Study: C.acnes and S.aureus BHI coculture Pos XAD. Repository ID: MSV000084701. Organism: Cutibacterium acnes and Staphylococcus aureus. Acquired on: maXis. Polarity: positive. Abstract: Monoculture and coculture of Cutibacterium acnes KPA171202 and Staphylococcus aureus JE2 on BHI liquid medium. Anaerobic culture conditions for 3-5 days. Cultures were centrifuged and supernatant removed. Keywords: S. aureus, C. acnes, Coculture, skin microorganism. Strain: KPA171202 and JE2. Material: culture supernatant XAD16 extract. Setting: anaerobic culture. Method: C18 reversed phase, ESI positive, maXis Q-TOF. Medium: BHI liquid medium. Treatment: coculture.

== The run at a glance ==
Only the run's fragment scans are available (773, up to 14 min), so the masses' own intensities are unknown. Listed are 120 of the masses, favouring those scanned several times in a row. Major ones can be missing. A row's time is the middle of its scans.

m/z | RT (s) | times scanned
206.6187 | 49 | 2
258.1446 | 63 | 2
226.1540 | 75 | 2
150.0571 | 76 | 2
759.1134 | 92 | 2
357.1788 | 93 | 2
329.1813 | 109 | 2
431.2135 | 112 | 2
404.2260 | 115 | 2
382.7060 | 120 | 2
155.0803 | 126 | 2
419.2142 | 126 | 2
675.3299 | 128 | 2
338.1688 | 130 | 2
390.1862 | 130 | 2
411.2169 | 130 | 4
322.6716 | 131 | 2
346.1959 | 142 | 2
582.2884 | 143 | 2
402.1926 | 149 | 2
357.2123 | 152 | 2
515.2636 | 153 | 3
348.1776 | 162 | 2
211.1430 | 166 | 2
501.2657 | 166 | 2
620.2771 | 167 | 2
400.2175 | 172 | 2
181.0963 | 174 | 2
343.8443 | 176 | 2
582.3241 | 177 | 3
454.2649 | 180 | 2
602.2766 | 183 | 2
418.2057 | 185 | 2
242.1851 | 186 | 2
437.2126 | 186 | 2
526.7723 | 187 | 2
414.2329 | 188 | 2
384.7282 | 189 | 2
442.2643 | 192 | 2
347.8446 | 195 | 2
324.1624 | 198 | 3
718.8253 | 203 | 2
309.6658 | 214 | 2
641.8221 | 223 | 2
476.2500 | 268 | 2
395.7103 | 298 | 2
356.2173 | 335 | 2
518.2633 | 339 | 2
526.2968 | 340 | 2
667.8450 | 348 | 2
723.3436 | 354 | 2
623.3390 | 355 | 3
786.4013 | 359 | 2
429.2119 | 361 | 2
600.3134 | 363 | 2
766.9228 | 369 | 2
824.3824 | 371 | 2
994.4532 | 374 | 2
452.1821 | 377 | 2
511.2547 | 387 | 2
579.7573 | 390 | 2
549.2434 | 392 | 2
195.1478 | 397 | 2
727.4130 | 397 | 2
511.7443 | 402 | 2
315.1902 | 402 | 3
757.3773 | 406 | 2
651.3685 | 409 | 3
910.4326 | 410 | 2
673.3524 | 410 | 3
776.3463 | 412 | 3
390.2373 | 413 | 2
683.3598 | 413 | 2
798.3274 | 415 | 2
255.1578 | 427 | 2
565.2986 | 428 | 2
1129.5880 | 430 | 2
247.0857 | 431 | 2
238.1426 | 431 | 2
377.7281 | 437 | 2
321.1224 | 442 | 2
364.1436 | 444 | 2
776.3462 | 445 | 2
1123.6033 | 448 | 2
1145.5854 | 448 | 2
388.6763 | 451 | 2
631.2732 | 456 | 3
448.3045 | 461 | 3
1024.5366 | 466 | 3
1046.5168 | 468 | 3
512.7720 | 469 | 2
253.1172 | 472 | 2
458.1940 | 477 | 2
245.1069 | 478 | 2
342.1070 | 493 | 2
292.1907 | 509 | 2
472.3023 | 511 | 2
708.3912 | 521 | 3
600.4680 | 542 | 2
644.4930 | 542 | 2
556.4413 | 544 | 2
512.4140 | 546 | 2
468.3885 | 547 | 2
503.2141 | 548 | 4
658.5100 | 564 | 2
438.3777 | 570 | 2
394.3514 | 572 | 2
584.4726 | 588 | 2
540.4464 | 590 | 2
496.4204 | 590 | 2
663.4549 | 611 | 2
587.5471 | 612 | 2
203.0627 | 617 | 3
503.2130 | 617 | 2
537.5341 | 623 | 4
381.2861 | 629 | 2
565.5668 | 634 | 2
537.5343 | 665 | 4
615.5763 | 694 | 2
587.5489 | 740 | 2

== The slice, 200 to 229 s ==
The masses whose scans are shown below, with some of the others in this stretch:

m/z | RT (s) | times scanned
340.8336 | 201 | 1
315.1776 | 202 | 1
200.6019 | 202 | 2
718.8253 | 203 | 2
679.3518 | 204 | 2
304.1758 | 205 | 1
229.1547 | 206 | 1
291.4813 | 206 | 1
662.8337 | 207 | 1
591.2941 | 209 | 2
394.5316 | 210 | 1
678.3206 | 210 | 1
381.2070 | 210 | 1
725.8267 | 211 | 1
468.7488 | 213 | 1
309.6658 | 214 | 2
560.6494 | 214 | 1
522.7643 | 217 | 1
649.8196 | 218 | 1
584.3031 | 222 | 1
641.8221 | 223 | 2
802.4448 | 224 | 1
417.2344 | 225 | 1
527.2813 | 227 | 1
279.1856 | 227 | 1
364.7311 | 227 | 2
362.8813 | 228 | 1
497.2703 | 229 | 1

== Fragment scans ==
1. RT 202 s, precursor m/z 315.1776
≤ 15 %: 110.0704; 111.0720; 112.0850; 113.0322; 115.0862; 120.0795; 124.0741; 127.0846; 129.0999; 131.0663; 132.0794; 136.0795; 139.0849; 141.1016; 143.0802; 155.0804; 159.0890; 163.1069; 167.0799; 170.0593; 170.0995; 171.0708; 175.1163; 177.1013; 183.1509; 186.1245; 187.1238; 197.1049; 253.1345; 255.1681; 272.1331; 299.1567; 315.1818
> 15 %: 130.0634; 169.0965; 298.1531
Low-mass fragments fit 130.0634 C9H8N+, 120.0795 C8H10N+. Often a marker: 130.0634 (indole methylene); isomers are possible. Formula: undetermined. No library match.

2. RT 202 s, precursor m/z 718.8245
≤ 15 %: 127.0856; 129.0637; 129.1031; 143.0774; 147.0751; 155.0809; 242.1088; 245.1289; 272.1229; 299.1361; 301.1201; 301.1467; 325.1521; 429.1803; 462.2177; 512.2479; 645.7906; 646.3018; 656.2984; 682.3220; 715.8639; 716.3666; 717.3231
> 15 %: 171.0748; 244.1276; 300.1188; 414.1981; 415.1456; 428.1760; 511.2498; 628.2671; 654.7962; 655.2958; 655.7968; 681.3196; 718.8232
Low-mass fragments fit 171.0748 C7H11N2O3+, 147.0751 C5H11N2O3+. Formula: undetermined. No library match.

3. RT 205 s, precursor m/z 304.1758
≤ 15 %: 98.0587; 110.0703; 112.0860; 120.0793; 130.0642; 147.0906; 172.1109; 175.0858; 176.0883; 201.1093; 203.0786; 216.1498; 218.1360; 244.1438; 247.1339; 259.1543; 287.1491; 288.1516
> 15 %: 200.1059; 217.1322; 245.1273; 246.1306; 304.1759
Likely N=C(N)NCCCC1NC(=O)C(Cc2ccccc2)NC1=O or a close isomer (C15H21N5O2, [M+H]+). Confidence 0.75. Likely class: Carboxylic acids and derivatives.
Peak formulas, by exact mass: 98.0587: C5H8NO+ | 120.0793: C8H10N+ | 172.1109: C12H14N+ | 175.0858: C10H11N2O+ | 200.1059: C13H14NO+ | 217.1322: C13H17N2O+ loss of C2H5N3O | 245.1273: C14H17N2O2+ loss of CH5N3 | 287.1491: C15H19N4O2+ loss of NH3 | 304.1759: precursor

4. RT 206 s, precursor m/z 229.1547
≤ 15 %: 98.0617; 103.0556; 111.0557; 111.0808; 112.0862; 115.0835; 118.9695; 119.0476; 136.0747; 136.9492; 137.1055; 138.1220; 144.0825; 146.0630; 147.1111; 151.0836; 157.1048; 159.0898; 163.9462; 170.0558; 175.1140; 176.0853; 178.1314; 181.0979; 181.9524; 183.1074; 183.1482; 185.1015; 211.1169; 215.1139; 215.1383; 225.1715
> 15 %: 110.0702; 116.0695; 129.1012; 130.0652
Ion formula probably C11H21N2O3+. May be an in-source fragment. Confidence 0.88.
Peak formulas, by exact mass: 116.0695: C5H10NO2+ | 119.0476: C8H7O+ | 129.1012: C6H13N2O+ | 136.0747: C8H10NO+ | 137.1055: C8H13N2+ loss of C3H8O3 | 147.1111: C6H15N2O2+ loss of C5H6O | 159.0898: C10H11N2+ | 183.1482: C10H19N2O+ loss of CH2O2 | 215.1383: C10H19N2O3+ loss of CH2

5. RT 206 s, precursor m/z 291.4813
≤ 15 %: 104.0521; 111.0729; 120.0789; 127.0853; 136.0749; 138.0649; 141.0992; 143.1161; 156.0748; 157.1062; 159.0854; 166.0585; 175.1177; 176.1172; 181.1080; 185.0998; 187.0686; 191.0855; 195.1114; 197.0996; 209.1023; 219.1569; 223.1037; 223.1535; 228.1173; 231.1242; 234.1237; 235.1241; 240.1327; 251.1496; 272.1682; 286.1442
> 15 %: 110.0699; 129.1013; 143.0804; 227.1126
Formula: undetermined. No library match.

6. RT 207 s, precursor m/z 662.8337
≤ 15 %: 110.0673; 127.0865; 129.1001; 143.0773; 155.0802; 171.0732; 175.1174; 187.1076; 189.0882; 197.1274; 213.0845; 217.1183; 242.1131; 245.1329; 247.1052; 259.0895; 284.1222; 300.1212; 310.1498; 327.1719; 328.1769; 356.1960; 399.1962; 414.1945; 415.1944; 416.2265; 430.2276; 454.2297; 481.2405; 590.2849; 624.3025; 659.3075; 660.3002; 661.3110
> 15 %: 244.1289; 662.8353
Low-mass fragments fit 127.0865 C6H11N2O+. Formula: undetermined. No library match.

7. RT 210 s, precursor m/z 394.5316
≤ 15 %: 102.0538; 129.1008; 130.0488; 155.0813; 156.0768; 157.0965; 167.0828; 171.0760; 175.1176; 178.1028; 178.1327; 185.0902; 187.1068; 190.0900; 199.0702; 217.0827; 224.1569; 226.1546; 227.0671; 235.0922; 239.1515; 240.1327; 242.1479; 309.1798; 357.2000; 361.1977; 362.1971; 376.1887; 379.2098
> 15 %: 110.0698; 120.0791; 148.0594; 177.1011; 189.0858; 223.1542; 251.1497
Low-mass fragments fit 130.0488 C5H8NO3+, 120.0791 C8H10N+, 110.0698 C5H8N3+, 102.0538 C4H8NO2+. Often a marker: 120.0791 (phenylalanine immonium), 110.0698 (histidine immonium); isomers are possible. Formula: undetermined. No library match.

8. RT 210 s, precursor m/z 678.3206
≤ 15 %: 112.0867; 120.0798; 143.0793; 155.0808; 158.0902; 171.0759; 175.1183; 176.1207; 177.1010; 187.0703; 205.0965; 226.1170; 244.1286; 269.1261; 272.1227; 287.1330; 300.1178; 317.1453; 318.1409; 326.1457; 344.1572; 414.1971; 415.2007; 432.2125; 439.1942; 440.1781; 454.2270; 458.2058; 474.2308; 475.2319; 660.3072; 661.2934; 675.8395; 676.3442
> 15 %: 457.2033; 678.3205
Low-mass fragments fit 120.0798 C8H10N+. Ranked ion formulas (unconfirmed): C33H48N3O12+, score 0.13. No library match.

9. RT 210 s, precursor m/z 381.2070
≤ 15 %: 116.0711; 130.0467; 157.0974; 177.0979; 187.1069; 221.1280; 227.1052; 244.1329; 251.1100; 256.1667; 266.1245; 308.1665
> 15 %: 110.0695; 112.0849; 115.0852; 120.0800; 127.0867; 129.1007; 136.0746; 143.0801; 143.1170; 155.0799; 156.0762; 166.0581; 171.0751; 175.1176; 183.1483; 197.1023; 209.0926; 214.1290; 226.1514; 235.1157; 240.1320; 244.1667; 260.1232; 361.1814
Low-mass fragments fit 143.0801 C6H11N2O2+, 120.0800 C8H10N+, 115.0852 C5H11N2O+. Often a marker: 120.0800 (phenylalanine immonium); isomers are possible. Formula: undetermined. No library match.

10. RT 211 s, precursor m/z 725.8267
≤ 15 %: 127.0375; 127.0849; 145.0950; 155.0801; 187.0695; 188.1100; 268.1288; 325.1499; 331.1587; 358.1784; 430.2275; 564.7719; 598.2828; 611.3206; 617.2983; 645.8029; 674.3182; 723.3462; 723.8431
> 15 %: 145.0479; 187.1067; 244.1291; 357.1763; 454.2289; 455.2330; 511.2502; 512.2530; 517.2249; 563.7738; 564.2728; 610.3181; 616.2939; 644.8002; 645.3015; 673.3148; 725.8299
Losses from the precursor: C6H10O5 to 563.7738. Low-mass fragments fit 145.0950 C6H13N2O2+. Formula: undetermined. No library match.

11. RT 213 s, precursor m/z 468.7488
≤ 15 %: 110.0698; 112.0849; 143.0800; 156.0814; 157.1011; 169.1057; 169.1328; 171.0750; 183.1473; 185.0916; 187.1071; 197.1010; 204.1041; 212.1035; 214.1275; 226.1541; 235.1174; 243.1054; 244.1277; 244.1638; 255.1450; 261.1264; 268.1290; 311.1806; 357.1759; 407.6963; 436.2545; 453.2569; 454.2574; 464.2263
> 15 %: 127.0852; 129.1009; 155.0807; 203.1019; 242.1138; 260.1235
Low-mass fragments fit 171.0750 C7H11N2O3+, 169.1328 C9H17N2O+, 110.0698 C5H8N3+. Formula: undetermined. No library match.

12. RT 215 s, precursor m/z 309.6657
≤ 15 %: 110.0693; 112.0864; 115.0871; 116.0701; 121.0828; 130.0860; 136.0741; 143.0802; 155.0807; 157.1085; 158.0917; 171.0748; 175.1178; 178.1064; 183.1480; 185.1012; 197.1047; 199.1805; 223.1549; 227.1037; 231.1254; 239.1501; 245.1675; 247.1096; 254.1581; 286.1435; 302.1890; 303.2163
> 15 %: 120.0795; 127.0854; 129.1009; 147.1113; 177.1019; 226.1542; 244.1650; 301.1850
Formula: undetermined. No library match.

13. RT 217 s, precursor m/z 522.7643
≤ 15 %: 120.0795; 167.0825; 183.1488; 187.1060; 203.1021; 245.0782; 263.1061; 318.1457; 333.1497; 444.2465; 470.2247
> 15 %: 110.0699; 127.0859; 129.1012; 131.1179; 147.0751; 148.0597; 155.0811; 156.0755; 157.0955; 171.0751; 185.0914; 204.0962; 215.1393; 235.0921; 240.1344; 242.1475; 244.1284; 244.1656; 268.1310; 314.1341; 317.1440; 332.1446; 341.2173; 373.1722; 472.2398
Low-mass fragments fit 147.0751 C5H11N2O3+, 131.1179 C6H15N2O+, 127.0859 C6H11N2O+, 120.0795 C8H10N+, 110.0699 C5H8N3+. Often a marker: 110.0699 (histidine immonium); isomers are possible. Formula: undetermined. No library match.

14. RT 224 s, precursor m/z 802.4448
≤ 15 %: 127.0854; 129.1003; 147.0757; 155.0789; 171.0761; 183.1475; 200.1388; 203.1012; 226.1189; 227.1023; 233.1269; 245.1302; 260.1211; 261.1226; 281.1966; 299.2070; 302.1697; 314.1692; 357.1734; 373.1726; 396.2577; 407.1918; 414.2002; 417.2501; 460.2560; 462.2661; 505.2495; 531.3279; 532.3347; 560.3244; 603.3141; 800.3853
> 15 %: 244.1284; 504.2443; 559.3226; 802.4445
[M+H]+ of C38H59N9O10; a weak lead is CC(NC(=O)C(N)CCCCN)C(=O)NC(C(=O)N1CCCC1C(=O)NC(Cc1ccc(O)cc1)C(=O)N1CCCC1C(=O)NC(CCC(N)=O)C(=O)O)C(C)C or something close to it. Confidence 0.51. Likely class: Carboxylic acids and derivatives.
Peak formulas, by exact mass: 147.0757: C5H11N2O3+ | 233.1269: C13H17N2O2+ | 261.1226: C14H17N2O3+ | 802.4445: precursor

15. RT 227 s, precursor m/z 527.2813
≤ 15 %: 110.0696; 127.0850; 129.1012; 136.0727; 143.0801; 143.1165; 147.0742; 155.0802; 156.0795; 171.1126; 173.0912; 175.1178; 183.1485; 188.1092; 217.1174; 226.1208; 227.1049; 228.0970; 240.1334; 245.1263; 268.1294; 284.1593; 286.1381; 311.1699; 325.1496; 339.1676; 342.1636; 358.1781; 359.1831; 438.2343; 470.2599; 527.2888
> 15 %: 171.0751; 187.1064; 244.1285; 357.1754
Ion C23H39N6O8+, likely [M+H]+ of C23H38N6O8; structure open. Confidence 0.77.
Peak formulas, by exact mass: 127.0850: C6H11N2O+ | 129.1012: C6H13N2O+ | 143.0801: C6H11N2O2+ | 143.1165: C7H15N2O+ | 155.0802: C7H11N2O2+ | 171.0751: C7H11N2O3+ | 187.1064: C8H15N2O3+ | 245.1263: C14H17N2O2+

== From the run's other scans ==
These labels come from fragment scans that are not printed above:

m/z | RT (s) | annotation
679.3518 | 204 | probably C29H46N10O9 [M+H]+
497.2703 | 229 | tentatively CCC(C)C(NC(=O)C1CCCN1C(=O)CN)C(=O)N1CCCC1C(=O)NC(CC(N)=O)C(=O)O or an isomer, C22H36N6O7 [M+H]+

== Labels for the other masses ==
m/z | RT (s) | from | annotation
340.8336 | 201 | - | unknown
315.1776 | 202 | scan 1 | unknown
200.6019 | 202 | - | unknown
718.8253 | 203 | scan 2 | unknown
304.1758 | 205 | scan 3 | likely N=C(N)NCCCC1NC(=O)C(Cc2ccccc2)NC1=O or an isomer, C15H21N5O2 [M+H]+
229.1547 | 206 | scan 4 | tentatively C11H21N2O3+
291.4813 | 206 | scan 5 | unknown
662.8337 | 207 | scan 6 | unknown
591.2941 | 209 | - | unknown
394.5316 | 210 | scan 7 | unknown
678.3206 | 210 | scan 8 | unknown
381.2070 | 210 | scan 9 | unknown
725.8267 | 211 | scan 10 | unknown
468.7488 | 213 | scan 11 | unknown
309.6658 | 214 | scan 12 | unknown
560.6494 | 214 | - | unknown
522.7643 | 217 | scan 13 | unknown
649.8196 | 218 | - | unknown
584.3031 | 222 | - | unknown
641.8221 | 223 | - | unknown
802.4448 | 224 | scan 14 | tentatively CC(NC(=O)C(N)CCCCN)C(=O)NC(C(=O)N1CCCC1C(=O)NC(Cc1ccc(O)cc1)C(=O)N1CCCC1C(=O)NC(CCC(N)=O)C(=O)O)C(C)C or an isomer, C38H59N9O10 [M+H]+
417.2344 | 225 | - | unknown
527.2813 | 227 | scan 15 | probably C23H38N6O8 [M+H]+
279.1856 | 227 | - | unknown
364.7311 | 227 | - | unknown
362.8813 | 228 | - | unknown